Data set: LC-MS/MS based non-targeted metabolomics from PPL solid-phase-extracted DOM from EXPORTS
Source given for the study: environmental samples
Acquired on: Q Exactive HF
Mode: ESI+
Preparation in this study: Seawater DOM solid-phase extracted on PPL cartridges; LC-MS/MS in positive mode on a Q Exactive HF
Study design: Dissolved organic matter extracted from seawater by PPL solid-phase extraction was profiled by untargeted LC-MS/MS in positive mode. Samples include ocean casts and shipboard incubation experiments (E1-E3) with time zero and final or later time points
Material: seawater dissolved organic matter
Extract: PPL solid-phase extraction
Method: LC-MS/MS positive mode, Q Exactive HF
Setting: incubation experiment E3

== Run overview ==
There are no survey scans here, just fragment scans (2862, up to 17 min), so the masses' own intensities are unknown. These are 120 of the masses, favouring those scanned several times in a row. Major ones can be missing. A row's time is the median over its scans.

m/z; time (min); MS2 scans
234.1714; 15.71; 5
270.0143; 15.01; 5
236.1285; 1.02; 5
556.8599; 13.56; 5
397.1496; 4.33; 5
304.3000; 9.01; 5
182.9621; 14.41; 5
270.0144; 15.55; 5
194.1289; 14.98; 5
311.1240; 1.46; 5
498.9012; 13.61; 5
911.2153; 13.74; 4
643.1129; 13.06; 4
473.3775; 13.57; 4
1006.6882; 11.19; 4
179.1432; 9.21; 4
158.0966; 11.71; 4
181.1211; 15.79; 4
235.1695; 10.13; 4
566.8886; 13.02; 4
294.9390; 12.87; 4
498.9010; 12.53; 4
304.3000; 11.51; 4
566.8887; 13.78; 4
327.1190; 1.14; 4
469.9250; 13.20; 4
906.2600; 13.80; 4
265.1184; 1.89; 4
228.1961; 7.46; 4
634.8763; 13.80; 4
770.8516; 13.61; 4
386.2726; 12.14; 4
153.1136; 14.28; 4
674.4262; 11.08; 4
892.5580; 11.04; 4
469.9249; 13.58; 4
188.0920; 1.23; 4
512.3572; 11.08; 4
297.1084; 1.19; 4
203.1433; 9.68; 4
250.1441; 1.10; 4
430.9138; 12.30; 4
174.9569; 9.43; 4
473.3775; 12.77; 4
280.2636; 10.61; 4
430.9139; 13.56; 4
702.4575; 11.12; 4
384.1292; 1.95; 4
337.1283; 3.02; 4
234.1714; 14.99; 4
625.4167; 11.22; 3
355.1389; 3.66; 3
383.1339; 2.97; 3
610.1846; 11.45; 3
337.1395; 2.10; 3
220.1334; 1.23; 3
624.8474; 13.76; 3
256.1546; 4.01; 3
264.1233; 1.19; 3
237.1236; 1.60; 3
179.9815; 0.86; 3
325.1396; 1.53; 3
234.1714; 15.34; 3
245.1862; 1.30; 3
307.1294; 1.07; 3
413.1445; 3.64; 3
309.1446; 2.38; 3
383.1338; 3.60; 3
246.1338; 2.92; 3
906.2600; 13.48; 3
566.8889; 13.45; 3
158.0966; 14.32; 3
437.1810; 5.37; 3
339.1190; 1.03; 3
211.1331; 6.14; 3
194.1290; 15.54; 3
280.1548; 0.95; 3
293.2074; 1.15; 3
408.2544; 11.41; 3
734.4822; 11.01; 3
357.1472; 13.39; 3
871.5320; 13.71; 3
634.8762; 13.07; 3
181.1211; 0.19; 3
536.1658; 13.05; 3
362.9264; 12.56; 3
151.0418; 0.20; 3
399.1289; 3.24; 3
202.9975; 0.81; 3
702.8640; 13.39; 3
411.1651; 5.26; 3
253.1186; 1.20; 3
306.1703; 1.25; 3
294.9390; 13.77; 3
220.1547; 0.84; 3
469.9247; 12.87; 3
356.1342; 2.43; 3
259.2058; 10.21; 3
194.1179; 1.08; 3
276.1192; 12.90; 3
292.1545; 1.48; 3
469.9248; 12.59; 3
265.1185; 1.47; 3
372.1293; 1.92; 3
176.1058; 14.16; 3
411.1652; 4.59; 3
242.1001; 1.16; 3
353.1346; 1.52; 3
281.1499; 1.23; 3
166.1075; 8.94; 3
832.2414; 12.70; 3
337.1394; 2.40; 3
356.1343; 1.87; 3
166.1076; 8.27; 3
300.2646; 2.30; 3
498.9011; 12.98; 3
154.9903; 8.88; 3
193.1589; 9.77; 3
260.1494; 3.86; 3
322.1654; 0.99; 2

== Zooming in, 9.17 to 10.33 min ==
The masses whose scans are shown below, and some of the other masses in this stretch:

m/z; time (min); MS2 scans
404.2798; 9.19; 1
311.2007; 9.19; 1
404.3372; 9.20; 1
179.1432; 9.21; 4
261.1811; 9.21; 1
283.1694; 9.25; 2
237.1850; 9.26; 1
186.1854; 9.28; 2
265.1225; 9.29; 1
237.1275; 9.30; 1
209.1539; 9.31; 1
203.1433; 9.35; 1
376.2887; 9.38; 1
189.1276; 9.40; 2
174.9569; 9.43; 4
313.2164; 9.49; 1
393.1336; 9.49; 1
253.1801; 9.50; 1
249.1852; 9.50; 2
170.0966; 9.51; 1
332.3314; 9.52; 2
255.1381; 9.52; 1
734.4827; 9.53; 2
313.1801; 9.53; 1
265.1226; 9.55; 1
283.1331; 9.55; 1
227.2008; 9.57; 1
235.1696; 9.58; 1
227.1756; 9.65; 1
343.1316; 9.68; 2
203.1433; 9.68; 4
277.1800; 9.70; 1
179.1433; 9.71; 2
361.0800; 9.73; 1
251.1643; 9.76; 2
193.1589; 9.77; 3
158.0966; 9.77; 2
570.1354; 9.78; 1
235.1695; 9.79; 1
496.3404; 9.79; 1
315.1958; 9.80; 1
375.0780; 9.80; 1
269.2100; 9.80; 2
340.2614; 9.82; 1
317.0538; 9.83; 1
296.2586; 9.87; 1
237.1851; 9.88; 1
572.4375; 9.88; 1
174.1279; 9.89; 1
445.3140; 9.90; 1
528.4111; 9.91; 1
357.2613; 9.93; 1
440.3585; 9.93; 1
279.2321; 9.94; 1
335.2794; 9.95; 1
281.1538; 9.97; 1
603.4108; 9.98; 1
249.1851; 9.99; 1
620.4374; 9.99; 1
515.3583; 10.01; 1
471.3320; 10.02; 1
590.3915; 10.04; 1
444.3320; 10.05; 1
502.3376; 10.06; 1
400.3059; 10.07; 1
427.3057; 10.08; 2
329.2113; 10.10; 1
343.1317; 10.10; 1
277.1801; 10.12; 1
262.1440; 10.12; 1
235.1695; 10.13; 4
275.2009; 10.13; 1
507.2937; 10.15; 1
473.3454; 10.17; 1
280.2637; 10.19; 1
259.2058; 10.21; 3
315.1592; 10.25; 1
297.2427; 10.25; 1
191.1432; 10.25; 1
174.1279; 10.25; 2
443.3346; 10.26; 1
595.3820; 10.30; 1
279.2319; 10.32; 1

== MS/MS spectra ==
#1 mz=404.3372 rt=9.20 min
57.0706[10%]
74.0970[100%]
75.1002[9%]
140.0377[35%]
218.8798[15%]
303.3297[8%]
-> The ion is C22H46NO5+. Another ion of the same compound would help confirm this. (p = 0.95).
Peak assignments: m/z 57.0706 C4H9+; m/z 74.0970 C4H12N+

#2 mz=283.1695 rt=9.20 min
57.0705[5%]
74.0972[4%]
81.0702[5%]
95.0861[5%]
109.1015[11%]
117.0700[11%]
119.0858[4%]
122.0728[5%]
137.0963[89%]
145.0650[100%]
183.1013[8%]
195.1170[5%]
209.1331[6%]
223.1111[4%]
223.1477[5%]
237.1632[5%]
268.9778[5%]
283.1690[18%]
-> The ion is C19H23O2+. (p = 1.00).
Peak assignments: m/z 57.0705 C4H9+; m/z 81.0702 C6H9+; m/z 95.0861 C7H11+; m/z 109.1015 C8H13+; m/z 117.0700 C9H9+; m/z 119.0858 C9H11+; m/z 137.0963 C9H13O+; m/z 145.0650 C10H9O+; m/z 195.1170 C15H15+ (C4H8O2 lost); m/z 209.1331 C16H17+ (C3H6O2 lost); m/z 283.1690 C19H23O2+ (precursor)

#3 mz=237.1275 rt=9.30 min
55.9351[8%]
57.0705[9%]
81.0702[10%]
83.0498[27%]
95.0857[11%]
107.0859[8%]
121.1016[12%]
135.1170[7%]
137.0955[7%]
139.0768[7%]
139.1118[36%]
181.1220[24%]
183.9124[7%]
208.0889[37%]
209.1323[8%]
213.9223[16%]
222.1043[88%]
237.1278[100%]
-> Best ion formula, uncertain: C17H17O+. (p = 0.82).
Peak assignments: m/z 57.0705 C4H9+; m/z 81.0702 C6H9+; m/z 83.0498 C5H7O+; m/z 95.0857 C7H11+; m/z 107.0859 C8H11+; m/z 121.1016 C9H13+; m/z 208.0889 C15H12O+•; m/z 209.1323 C16H17+ (CO lost); m/z 222.1043 C16H14O+•; m/z 237.1278 C17H17O+ (precursor)

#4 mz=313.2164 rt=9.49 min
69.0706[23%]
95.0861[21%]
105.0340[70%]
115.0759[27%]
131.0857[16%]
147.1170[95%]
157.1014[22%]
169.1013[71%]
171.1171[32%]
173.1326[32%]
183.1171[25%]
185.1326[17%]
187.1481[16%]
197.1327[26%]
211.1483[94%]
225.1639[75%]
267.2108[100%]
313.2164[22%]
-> The ion is C21H29O2+. (p = 1.00). Class: Prenol lipids.
Peak assignments: m/z 69.0706 C5H9+; m/z 95.0861 C7H11+; m/z 105.0340 C7H5O+; m/z 115.0759 C6H11O2+; m/z 131.0857 C10H11+; m/z 147.1170 C11H15+; m/z 157.1014 C12H13+; m/z 169.1013 C13H13+; m/z 171.1171 C13H15+; m/z 173.1326 C13H17+; m/z 183.1171 C14H15+; m/z 185.1326 C14H17+; m/z 187.1481 C14H19+; m/z 197.1327 C15H17+; m/z 211.1483 C16H19+; m/z 225.1639 C17H21+ (C4H8O2 lost); m/z 267.2108 C20H27+ (CH2O2 lost); m/z 313.2164 C21H29O2+ (precursor)

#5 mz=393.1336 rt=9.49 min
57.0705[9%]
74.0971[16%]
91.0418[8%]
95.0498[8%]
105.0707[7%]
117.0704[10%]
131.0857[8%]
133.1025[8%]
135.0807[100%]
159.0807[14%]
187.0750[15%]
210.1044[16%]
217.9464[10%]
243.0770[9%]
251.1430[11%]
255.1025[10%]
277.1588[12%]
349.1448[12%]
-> Mass differences fit CO2 to 349.1448. Fragments with one fitting formula: 159.0807 C11H11O+, 135.0807 C9H11O+, 131.0857 C10H11+, 117.0704 C9H9+, 105.0707 C8H9+, 95.0498 C6H7O+, 74.0971 C4H12N+, 57.0705 C4H9+. No confident formula. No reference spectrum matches.

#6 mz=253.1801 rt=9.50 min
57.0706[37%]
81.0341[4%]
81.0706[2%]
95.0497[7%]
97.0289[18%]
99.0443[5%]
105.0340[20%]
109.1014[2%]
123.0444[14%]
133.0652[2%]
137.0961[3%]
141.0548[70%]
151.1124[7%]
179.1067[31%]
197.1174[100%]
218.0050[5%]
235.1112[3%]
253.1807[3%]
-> Likely formula C15H24O3 ([M+H]+, ion C15H25O3+). (p = 0.95).
Possible structures for C15H24O3 [M+H]+ (probability): 5,7-ditert-butyl-8-oxabicyclo[3.2.1]octane-3,6-dione, CC(C)(C)C1C(=O)C2(C(C)(C)C)CC(=O)CC1O2 (0.09); CC(C)(C)CC(=O)C=CC=CC(=O)OC(C)(C)C (in silico) (0.04); other (0.87)
Peak assignments: m/z 57.0706 C4H9+; m/z 81.0341 C5H5O+; m/z 95.0497 C6H7O+; m/z 97.0289 C5H5O2+; m/z 99.0443 C5H7O2+; m/z 105.0340 C7H5O+; m/z 123.0444 C7H7O2+; m/z 141.0548 C7H9O3+; m/z 151.1124 C10H15O+; m/z 179.1067 C11H15O2+ (C4H10O lost); m/z 197.1174 C11H17O3+ (C4H8 lost); m/z 253.1807 C15H25O3+ (precursor)

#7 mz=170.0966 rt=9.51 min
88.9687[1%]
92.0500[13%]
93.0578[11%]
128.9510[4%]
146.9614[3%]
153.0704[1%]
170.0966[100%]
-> The ion is C12H12N+. (p = 1.00). Class: Benzene and substituted derivatives.
Peak assignments: m/z 92.0500 C6H6N+ (C6H6 lost); m/z 93.0578 C6H7N+•; m/z 153.0704 C12H9+ (NH3 lost); m/z 170.0966 C12H12N+ (precursor)

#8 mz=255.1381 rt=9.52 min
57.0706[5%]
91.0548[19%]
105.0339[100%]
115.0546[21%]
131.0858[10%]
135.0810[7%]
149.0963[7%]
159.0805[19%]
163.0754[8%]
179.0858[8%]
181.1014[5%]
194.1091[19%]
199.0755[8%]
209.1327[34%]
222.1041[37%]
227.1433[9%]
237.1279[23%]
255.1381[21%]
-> The ion is C17H19O2+. (p = 1.00).
Peak assignments: m/z 57.0706 C4H9+; m/z 91.0548 C7H7+; m/z 105.0339 C7H5O+; m/z 115.0546 C9H7+; m/z 131.0858 C10H11+; m/z 135.0810 C9H11O+; m/z 149.0963 C10H13O+; m/z 159.0805 C11H11O+ (C6H8O lost); m/z 163.0754 C10H11O2+ (C7H8 lost); m/z 179.0858 C14H11+ (C3H8O2 lost); m/z 181.1014 C14H13+ (C3H6O2 lost); m/z 194.1091 C15H14+•; m/z 199.0755 C13H11O2+ (C4H8 lost); m/z 209.1327 C16H17+ (CH2O2 lost); m/z 222.1041 C16H14O+•; m/z 227.1433 C16H19O+ (CO lost); m/z 237.1279 C17H17O+ (H2O lost); m/z 255.1381 C17H19O2+ (precursor)

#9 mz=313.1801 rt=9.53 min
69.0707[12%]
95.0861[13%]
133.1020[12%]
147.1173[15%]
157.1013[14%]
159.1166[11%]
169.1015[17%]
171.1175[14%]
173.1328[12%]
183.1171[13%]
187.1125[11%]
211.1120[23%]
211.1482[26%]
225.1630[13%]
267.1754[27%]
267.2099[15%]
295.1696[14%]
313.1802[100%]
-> The ion is C20H25O3+. (p = 1.00).
Peak assignments: m/z 69.0707 C5H9+; m/z 95.0861 C7H11+; m/z 133.1020 C10H13+; m/z 147.1173 C11H15+; m/z 157.1013 C12H13+; m/z 159.1166 C12H15+; m/z 169.1015 C13H13+; m/z 171.1175 C13H15+; m/z 173.1328 C13H17+; m/z 183.1171 C14H15+; m/z 187.1125 C13H15O+; m/z 211.1120 C15H15O+; m/z 211.1482 C16H19+; m/z 267.1754 C19H23O+ (CH2O2 lost); m/z 295.1696 C20H23O2+ (H2O lost); m/z 313.1802 C20H25O3+ (precursor)

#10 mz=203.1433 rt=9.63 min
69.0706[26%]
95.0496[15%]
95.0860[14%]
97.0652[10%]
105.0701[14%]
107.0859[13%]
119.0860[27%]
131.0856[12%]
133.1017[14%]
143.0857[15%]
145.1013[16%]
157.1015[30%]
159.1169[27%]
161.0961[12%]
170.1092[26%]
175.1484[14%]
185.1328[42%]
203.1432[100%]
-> The ion is C14H19O+. (p = 1.00).
Peak assignments: m/z 69.0706 C5H9+; m/z 95.0496 C6H7O+; m/z 95.0860 C7H11+; m/z 97.0652 C6H9O+; m/z 105.0701 C8H9+ (C6H10O lost); m/z 107.0859 C8H11+ (C6H8O lost); m/z 119.0860 C9H11+ (C5H8O lost); m/z 131.0856 C10H11+ (C4H8O lost); m/z 133.1017 C10H13+ (C4H6O lost); m/z 143.0857 C11H11+ (C3H8O lost); m/z 145.1013 C11H13+ (C3H6O lost); m/z 157.1015 C12H13+ (C2H6O lost); m/z 159.1169 C12H15+ (C2H4O lost); m/z 161.0961 C11H13O+ (C3H6 lost); m/z 170.1092 C13H14+•; m/z 175.1484 C13H19+ (CO lost); m/z 185.1328 C14H17+ (H2O lost); m/z 203.1432 C14H19O+ (precursor)

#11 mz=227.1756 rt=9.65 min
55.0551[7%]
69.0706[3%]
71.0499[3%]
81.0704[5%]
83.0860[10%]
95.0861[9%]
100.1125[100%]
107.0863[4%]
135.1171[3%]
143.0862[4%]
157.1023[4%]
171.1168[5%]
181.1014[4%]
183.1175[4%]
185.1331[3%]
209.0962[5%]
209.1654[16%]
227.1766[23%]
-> [M+H]+ of C12H22N2O2; best candidate, uncertain: 1,8-diazacyclotetradecane-2,7-dione, O=C1CCCCC(=O)NCCCCCCN1. (p = 0.58).
Possible structures for C12H22N2O2 [M+H]+ (probability): 1,8-diazacyclotetradecane-2,7-dione, O=C1CCCCC(=O)NCCCCCCN1 (0.58); other (0.42)
Peak assignments: m/z 55.0551 C4H7+; m/z 81.0704 C6H9+; m/z 83.0860 C6H11+; m/z 95.0861 C7H11+; m/z 100.1125 C6H14N+; m/z 209.1654 C12H21N2O+ (H2O lost); m/z 227.1766 C12H23N2O2+ (precursor)

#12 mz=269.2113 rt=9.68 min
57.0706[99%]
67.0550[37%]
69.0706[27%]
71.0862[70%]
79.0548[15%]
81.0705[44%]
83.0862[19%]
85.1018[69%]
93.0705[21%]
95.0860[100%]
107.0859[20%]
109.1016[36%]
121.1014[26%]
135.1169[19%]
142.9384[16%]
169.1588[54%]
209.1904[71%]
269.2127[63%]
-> The ion is C16H29O3+. (p = 1.00).
Peak assignments: m/z 57.0706 C4H9+; m/z 67.0550 C5H7+; m/z 69.0706 C5H9+; m/z 71.0862 C5H11+; m/z 79.0548 C6H7+; m/z 81.0705 C6H9+; m/z 83.0862 C6H11+; m/z 85.1018 C6H13+; m/z 93.0705 C7H9+; m/z 95.0860 C7H11+; m/z 107.0859 C8H11+; m/z 109.1016 C8H13+; m/z 121.1014 C9H13+; m/z 135.1169 C10H15+; m/z 169.1588 C11H21O+; m/z 209.1904 C14H25O+ (C2H4O2 lost); m/z 269.2127 C16H29O3+ (precursor)

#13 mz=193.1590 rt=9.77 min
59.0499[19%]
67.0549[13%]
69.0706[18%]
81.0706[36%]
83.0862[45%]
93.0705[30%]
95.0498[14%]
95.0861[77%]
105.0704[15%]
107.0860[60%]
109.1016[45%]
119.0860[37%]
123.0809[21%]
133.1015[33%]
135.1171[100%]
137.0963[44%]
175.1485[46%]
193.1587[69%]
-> The ion is C13H21O+. (p = 1.00).
Peak assignments: m/z 59.0499 C3H7O+; m/z 67.0549 C5H7+; m/z 69.0706 C5H9+; m/z 81.0706 C6H9+; m/z 83.0862 C6H11+; m/z 93.0705 C7H9+; m/z 95.0498 C6H7O+ (C7H14 lost); m/z 95.0861 C7H11+ (C6H10O lost); m/z 105.0704 C8H9+ (C5H12O lost); m/z 107.0860 C8H11+ (C5H10O lost); m/z 109.1016 C8H13+ (C5H8O lost); m/z 119.0860 C9H11+ (C4H10O lost); m/z 123.0809 C8H11O+ (C5H10 lost); m/z 133.1015 C10H13+ (C3H8O lost); m/z 135.1171 C10H15+ (C3H6O lost); m/z 137.0963 C9H13O+ (C4H8 lost); m/z 175.1485 C13H19+ (H2O lost); m/z 193.1587 C13H21O+ (precursor)

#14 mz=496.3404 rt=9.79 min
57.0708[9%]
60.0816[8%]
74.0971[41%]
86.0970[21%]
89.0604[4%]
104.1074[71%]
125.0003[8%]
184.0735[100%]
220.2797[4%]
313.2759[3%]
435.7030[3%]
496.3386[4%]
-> Lipid: LPC 16:0 (C24H50NO7P, [M+H]+).
Peak assignments: m/z 57.0708 C4H9+; m/z 60.0816 C3H10N+; m/z 74.0971 C4H12N+; m/z 86.0970 C5H12N+; m/z 104.1074 C5H14NO+; m/z 125.0003 C2H6O4P+; m/z 184.0735 C5H15NO4P+; m/z 496.3386 C24H51NO7P+ (precursor)

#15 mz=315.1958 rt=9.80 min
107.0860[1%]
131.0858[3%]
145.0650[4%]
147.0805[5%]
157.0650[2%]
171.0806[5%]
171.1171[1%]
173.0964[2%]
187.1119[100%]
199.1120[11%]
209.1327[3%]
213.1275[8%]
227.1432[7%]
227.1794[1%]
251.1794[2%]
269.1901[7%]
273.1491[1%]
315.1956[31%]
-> Putatively 1,4a-dimethyl-9-oxo-7-propan-2-yl-3,4,10,10a-tetrahydro-2H-phenanthrene-1-carboxylic acid (C20H26O3, [M+H]+): CC(C)c1ccc2c(c1)C(=O)CC1C(C)(C(=O)O)CCCC21C. Belongs to Lipids and lipid-like molecules / Prenol lipids.
Peak assignments: m/z 131.0858 C10H11+; m/z 145.0650 C10H9O+; m/z 147.0805 C10H11O+; m/z 171.0806 C12H11O+; m/z 173.0964 C12H13O+; m/z 187.1119 C13H15O+; m/z 199.1120 C14H15O+; m/z 209.1327 C16H17+; m/z 213.1275 C15H17O+; m/z 227.1432 C16H19O+ (C4H8O2 lost); m/z 227.1794 C17H23+ (C3H4O3 lost); m/z 251.1794 C19H23+ (CH2O2 + H2O lost); m/z 269.1901 C19H25O+ (CH2O2 lost); m/z 273.1491 C17H21O3+ (C3H6 lost); m/z 315.1956 C20H27O3+ (precursor)

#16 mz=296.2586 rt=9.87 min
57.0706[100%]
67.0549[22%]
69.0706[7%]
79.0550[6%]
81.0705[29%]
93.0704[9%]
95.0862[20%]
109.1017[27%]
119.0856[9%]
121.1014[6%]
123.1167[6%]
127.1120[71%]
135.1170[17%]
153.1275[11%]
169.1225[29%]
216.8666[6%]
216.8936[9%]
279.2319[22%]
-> The ion is C18H34NO2+. (p = 0.99).
Peak assignments: m/z 57.0706 C4H9+; m/z 67.0549 C5H7+; m/z 69.0706 C5H9+; m/z 79.0550 C6H7+; m/z 81.0705 C6H9+; m/z 93.0704 C7H9+; m/z 95.0862 C7H11+; m/z 109.1017 C8H13+; m/z 119.0856 C9H11+; m/z 121.1014 C9H13+; m/z 123.1167 C9H15+; m/z 127.1120 C8H15O+; m/z 135.1170 C10H15+; m/z 153.1275 C10H17O+; m/z 169.1225 C10H17O2+; m/z 279.2319 C18H31O2+ (NH3 lost)

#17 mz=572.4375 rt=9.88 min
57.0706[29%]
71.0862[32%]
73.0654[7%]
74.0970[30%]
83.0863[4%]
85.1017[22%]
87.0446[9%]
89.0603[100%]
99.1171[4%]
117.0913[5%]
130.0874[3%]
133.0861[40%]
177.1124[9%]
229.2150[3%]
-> The ion is C28H62NO10+. (p = 1.00). Class: Organooxygen compounds.
Peak assignments: m/z 57.0706 C4H9+; m/z 71.0862 C5H11+; m/z 73.0654 C4H9O+; m/z 85.1017 C6H13+; m/z 87.0446 C4H7O2+; m/z 89.0603 C4H9O2+; m/z 117.0913 C6H13O2+; m/z 133.0861 C6H13O3+; m/z 177.1124 C8H17O4+

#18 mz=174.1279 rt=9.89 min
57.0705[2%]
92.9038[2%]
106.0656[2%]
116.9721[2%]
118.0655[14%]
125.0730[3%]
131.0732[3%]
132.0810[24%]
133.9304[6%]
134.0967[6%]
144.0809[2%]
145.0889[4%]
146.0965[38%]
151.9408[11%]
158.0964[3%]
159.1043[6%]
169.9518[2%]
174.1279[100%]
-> The ion is C12H16N+. (p = 1.00).
Peak assignments: m/z 57.0705 C4H9+; m/z 106.0656 C7H8N+ (C5H8 lost); m/z 118.0655 C8H8N+ (C4H8 lost); m/z 132.0810 C9H10N+ (C3H6 lost); m/z 134.0967 C9H12N+ (C3H4 lost); m/z 144.0809 C10H10N+ (C2H6 lost); m/z 145.0889 C10H11N+•; m/z 146.0965 C10H12N+ (C2H4 lost); m/z 158.0964 C11H12N+ (CH4 lost); m/z 159.1043 C11H13N+•; m/z 174.1279 C12H16N+ (precursor)

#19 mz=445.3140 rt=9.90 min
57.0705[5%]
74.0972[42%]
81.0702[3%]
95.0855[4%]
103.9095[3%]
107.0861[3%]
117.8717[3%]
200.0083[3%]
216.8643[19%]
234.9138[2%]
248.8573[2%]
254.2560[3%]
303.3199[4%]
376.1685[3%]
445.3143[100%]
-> The ion is C22H46NaO7+. Another ion of the same compound would help confirm this.

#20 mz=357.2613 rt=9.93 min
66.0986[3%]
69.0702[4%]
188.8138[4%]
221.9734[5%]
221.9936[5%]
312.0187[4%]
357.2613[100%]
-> The ion is C18H38NaO5+. Another ion of the same compound would help confirm this.

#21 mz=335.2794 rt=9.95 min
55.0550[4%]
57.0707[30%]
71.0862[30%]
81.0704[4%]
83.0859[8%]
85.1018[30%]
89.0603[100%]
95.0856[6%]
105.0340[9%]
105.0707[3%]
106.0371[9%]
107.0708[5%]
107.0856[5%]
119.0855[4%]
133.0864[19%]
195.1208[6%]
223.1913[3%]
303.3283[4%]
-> Tentatively 2-[2-[2-(2-decoxyethoxy)ethoxy]ethoxy]ethanol, CCCCCCCCCCOCCOCCOCCOCCO or a related isomer (C18H38O5, [M+H]+). (p = 0.68). Class: Organooxygen compounds.
Peak assignments: m/z 57.0707 C4H9+; m/z 71.0862 C5H11+; m/z 83.0859 C6H11+; m/z 85.1018 C6H13+; m/z 95.0856 C7H11+; m/z 107.0708 C4H11O3+; m/z 107.0856 C8H11+

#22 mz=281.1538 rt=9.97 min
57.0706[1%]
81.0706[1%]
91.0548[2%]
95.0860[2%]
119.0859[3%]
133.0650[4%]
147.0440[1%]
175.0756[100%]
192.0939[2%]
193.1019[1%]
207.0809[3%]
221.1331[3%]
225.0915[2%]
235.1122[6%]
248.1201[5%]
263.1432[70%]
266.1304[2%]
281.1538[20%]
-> Likely formula C19H20O2 ([M+H]+, ion C19H21O2+). (p = 0.84).
Peak assignments: m/z 175.0756 C11H11O2+; m/z 235.1122 C17H15O+ (C2H6O lost); m/z 263.1432 C19H19O+ (H2O lost); m/z 281.1538 C19H21O2+ (precursor)

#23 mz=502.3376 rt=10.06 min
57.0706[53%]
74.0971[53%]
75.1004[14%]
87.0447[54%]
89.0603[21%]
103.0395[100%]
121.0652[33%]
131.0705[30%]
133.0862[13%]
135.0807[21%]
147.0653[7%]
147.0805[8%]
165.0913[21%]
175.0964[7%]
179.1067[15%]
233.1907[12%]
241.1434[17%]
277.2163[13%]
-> Best ion formula, uncertain: C26H48NO8+. (p = 0.83).
Peak assignments: m/z 57.0706 C4H9+; m/z 87.0447 C4H7O2+; m/z 89.0603 C4H9O2+; m/z 103.0395 C4H7O3+; m/z 121.0652 C8H9O+; m/z 131.0705 C6H11O3+; m/z 133.0862 C6H13O3+; m/z 135.0807 C9H11O+; m/z 147.0653 C6H11O4+; m/z 147.0805 C10H11O+; m/z 165.0913 C10H13O2+; m/z 175.0964 C8H15O4+; m/z 179.1067 C11H15O2+; m/z 233.1907 C16H25O+; m/z 241.1434 C13H21O4+; m/z 277.2163 C18H29O2+

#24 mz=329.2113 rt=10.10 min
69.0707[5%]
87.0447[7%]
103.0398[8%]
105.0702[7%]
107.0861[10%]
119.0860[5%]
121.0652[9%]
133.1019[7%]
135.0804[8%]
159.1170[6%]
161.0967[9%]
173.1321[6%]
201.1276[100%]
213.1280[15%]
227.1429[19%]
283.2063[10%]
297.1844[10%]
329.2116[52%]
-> The ion is C21H29O3+. (p = 1.00). Class: Prenol lipids.
Peak assignments: m/z 69.0707 C5H9+; m/z 87.0447 C4H7O2+; m/z 103.0398 C4H7O3+; m/z 105.0702 C8H9+; m/z 107.0861 C8H11+; m/z 119.0860 C9H11+; m/z 121.0652 C8H9O+; m/z 133.1019 C10H13+; m/z 135.0804 C9H11O+; m/z 159.1170 C12H15+; m/z 161.0967 C11H13O+; m/z 173.1321 C13H17+; m/z 201.1276 C14H17O+; m/z 213.1280 C15H17O+; m/z 227.1429 C16H19O+; m/z 283.2063 C20H27O+ (CH2O2 lost); m/z 329.2116 C21H29O3+ (precursor)

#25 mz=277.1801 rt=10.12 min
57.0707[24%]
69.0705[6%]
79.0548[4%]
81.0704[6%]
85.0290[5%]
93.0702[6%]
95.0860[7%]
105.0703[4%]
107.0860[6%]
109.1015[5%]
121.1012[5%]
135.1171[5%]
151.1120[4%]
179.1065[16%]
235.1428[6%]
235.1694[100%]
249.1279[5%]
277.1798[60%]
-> The ion is C17H25O3+. (p = 1.00).
Peak assignments: m/z 57.0707 C4H9+; m/z 69.0705 C5H9+; m/z 79.0548 C6H7+; m/z 81.0704 C6H9+; m/z 85.0290 C4H5O2+; m/z 93.0702 C7H9+; m/z 95.0860 C7H11+; m/z 105.0703 C8H9+; m/z 107.0860 C8H11+; m/z 109.1015 C8H13+; m/z 121.1012 C9H13+; m/z 135.1171 C10H15+; m/z 151.1120 C10H15O+; m/z 179.1065 C11H15O2+ (C6H10O lost); m/z 235.1694 C15H23O2+ (C2H2O lost); m/z 277.1798 C17H25O3+ (precursor)

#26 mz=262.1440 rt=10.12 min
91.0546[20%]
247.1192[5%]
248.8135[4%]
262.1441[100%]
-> The ion is C15H20NO3+. (p = 0.91).
Peak assignments: m/z 91.0546 C7H7+; m/z 262.1441 C15H20NO3+ (precursor)

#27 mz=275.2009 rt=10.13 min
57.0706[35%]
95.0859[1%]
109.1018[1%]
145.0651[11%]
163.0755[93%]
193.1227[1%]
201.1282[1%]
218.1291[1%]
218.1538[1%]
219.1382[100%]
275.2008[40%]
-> Likely formula C18H26O2 ([M+H]+, ion C18H27O2+). (p = 0.92). Class: Benzene and substituted derivatives.
Possible structures for C18H26O2 [M+H]+ (probability): 4-(3,5-ditert-butyl-4-hydroxyphenyl)but-3-en-2-one, CC(=O)C=Cc1cc(C(C)(C)C)c(O)c(C(C)(C)C)c1 (0.20); 3-(3,5-ditert-butyl-4-hydroxyphenyl)-2-methylprop-2-enal, CC(C=O)=Cc1cc(C(C)(C)C)c(O)c(C(C)(C)C)c1 (0.15); other (0.65)
Peak assignments: m/z 57.0706 C4H9+; m/z 145.0651 C10H9O+; m/z 163.0755 C10H11O2+; m/z 219.1382 C14H19O2+ (C4H8 lost); m/z 275.2008 C18H27O2+ (precursor)

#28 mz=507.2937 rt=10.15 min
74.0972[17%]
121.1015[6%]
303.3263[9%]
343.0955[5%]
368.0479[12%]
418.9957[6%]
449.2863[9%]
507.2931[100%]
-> Best ion formula, uncertain: C26H44NaO8+. This scan alone may not settle the call.

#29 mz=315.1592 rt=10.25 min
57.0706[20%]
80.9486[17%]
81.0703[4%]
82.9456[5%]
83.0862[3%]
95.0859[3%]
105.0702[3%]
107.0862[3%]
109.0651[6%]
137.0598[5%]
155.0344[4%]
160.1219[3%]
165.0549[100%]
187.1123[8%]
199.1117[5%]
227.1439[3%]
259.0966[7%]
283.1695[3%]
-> Likely formula C19H22O4 ([M+H]+, ion C19H23O4+). (p = 0.95).
Peak assignments: m/z 57.0706 C4H9+; m/z 109.0651 C7H9O+; m/z 137.0598 C8H9O2+; m/z 155.0344 C7H7O4+; m/z 165.0549 C9H9O3+; m/z 187.1123 C13H15O+; m/z 199.1117 C14H15O+; m/z 259.0966 C15H15O4+ (C4H8 lost)

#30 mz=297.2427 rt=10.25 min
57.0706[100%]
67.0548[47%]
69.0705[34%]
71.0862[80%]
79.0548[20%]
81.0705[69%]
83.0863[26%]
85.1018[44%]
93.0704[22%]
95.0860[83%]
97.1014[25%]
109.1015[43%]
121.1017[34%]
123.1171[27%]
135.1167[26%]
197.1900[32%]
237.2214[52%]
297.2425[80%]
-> The ion is C18H33O3+. (p = 1.00).
Peak assignments: m/z 57.0706 C4H9+; m/z 67.0548 C5H7+; m/z 69.0705 C5H9+; m/z 71.0862 C5H11+; m/z 79.0548 C6H7+; m/z 81.0705 C6H9+; m/z 83.0863 C6H11+; m/z 85.1018 C6H13+; m/z 93.0704 C7H9+; m/z 95.0860 C7H11+; m/z 97.1014 C7H13+; m/z 109.1015 C8H13+; m/z 121.1017 C9H13+; m/z 123.1171 C9H15+; m/z 135.1167 C10H15+; m/z 197.1900 C13H25O+; m/z 237.2214 C16H29O+ (C2H4O2 lost); m/z 297.2425 C18H33O3+ (precursor)

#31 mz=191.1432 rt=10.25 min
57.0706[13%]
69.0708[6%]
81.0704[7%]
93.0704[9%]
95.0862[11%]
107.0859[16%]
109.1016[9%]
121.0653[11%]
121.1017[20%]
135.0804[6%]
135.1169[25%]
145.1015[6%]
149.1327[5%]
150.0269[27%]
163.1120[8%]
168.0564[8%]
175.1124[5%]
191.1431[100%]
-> The ion is C13H19O+. (p = 0.99).
Peak assignments: m/z 57.0706 C4H9+; m/z 69.0708 C5H9+; m/z 81.0704 C6H9+; m/z 93.0704 C7H9+ (C6H10O lost); m/z 95.0862 C7H11+ (C6H8O lost); m/z 107.0859 C8H11+ (C5H8O lost); m/z 109.1016 C8H13+ (C5H6O lost); m/z 121.0653 C8H9O+ (C5H10 lost); m/z 121.1017 C9H13+ (C4H6O lost); m/z 135.0804 C9H11O+ (C4H8 lost); m/z 135.1169 C10H15+ (C3H4O lost); m/z 145.1015 C11H13+ (C2H6O lost); m/z 149.1327 C11H17+ (C2H2O lost); m/z 163.1120 C11H15O+ (C2H4 lost); m/z 175.1124 C12H15O+ (CH4 lost); m/z 191.1431 C13H19O+ (precursor)

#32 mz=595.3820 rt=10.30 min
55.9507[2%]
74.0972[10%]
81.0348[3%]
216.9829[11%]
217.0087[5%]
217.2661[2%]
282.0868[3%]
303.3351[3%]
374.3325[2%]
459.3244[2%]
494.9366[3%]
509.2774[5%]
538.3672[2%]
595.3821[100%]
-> The ion is C31H56NaO9+. Another ion of the same compound would help confirm this.

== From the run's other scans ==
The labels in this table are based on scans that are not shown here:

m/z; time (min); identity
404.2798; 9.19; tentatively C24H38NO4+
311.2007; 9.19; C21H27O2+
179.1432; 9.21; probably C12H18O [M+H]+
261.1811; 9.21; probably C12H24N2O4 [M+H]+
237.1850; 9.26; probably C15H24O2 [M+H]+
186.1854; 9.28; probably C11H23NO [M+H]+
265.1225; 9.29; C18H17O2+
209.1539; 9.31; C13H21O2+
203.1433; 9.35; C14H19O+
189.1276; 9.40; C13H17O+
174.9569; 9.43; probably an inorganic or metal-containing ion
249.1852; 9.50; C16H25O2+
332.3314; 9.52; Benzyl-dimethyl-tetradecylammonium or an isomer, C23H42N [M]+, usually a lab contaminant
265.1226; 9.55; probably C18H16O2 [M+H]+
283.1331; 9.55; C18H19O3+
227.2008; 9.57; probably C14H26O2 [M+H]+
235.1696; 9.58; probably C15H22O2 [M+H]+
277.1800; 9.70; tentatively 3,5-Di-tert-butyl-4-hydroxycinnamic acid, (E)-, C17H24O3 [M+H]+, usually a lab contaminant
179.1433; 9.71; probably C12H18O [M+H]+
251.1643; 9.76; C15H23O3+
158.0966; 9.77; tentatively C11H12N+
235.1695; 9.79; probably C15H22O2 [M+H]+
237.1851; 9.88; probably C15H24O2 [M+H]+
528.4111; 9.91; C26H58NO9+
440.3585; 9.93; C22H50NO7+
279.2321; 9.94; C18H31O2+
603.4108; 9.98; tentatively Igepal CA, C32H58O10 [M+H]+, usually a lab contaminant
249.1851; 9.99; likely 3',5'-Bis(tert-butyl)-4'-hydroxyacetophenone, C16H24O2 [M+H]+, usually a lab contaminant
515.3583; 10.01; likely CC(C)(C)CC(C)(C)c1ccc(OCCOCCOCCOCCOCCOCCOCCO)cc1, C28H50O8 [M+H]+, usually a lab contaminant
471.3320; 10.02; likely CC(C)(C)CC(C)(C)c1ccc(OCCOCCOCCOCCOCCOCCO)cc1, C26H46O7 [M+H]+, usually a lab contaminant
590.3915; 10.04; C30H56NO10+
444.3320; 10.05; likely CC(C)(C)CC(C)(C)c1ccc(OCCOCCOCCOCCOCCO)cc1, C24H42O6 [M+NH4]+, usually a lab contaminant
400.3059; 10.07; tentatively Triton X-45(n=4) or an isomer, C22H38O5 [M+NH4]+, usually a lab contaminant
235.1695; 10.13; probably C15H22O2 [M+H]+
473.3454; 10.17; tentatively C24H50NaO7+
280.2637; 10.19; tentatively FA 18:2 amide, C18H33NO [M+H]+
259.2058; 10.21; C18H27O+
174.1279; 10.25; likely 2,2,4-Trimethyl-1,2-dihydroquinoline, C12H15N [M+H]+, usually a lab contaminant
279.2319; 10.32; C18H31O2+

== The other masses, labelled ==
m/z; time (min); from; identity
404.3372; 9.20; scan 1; probably C22H46NO5+
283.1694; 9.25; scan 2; C19H23O2+
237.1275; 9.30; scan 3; tentatively C17H17O+
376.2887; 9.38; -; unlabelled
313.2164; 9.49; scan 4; C21H29O2+
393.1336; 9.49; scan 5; unlabelled
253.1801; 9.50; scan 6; probably C15H24O3 [M+H]+
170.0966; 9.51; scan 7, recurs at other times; C12H12N+ (perhaps background, or a peak's tail)
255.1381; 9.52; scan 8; C17H19O2+
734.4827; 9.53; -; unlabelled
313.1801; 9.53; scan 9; C20H25O3+
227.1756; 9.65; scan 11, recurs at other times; tentatively 1,8-diazacyclotetradecane-2,7-dione, C12H22N2O2 [M+H]+, usually a lab contaminant (perhaps background, or a peak's tail)
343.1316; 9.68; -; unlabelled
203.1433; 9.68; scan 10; C14H19O+
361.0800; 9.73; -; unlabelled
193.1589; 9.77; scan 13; C13H21O+
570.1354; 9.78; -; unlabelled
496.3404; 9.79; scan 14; LPC 16:0, C24H50NO7P [M+H]+
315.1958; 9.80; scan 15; putatively 1,4a-dimethyl-9-oxo-7-propan-2-yl-3,4,10,10a-tetrahydro-2H-phenanthrene-1-carboxylic acid, C20H26O3 [M+H]+
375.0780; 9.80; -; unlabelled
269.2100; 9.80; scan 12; C16H29O3+
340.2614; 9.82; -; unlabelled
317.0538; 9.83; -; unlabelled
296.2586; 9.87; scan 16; C18H34NO2+
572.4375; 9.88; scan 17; C28H62NO10+
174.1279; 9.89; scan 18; C12H16N+
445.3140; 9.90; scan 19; probably C22H46NaO7+
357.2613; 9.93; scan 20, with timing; probably [M+Na]+ of the molecule that gives 335.2794 (C18H38O5), usually a lab contaminant
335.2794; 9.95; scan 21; tentatively 2-[2-[2-(2-decoxyethoxy)ethoxy]ethoxy]ethanol or an isomer, C18H38O5 [M+H]+, usually a lab contaminant
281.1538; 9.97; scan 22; probably C19H20O2 [M+H]+
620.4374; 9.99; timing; probably [M+NH4]+ of the molecule that gives 603.4108 (tentatively Igepal CA), usually a lab contaminant
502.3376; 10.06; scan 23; tentatively C26H48NO8+
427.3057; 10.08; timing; probably [M+H]+ of the molecule that gives 444.3320 (likely CC(C)(C)CC(C)(C)c1ccc(OCCOCCOCCOCCOCCO)cc1), usually a lab contaminant
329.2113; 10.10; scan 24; C21H29O3+
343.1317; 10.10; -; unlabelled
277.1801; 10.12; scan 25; C17H25O3+
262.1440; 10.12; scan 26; C15H20NO3+
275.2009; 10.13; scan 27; probably C18H26O2 [M+H]+
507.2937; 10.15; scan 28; tentatively C26H44NaO8+
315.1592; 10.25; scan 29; probably C19H22O4 [M+H]+
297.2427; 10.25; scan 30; C18H33O3+
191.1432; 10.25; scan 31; C13H19O+
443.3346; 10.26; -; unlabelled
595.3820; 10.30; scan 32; probably C31H56NaO9+

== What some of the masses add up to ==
- At 9.95 min, 2 masses probably come from one molecule, tentatively 2-[2-[2-(2-decoxyethoxy)ethoxy]ethoxy]ethanol or an isomer (C18H38O5), usually a lab contaminant: 335.2794 [M+H]+ and 357.2613 [M+Na]+.
- At 9.98 min, 2 masses probably come from one molecule, tentatively Igepal CA (C32H58O10), usually a lab contaminant: 603.4108 [M+H]+ and 620.4374 [M+NH4]+.
- At 10.05 min, 2 masses probably come from one molecule, likely CC(C)(C)CC(C)(C)c1ccc(OCCOCCOCCOCCOCCO)cc1 (C24H42O6), usually a lab contaminant: 444.3320 [M+NH4]+ and 427.3057 [M+H]+.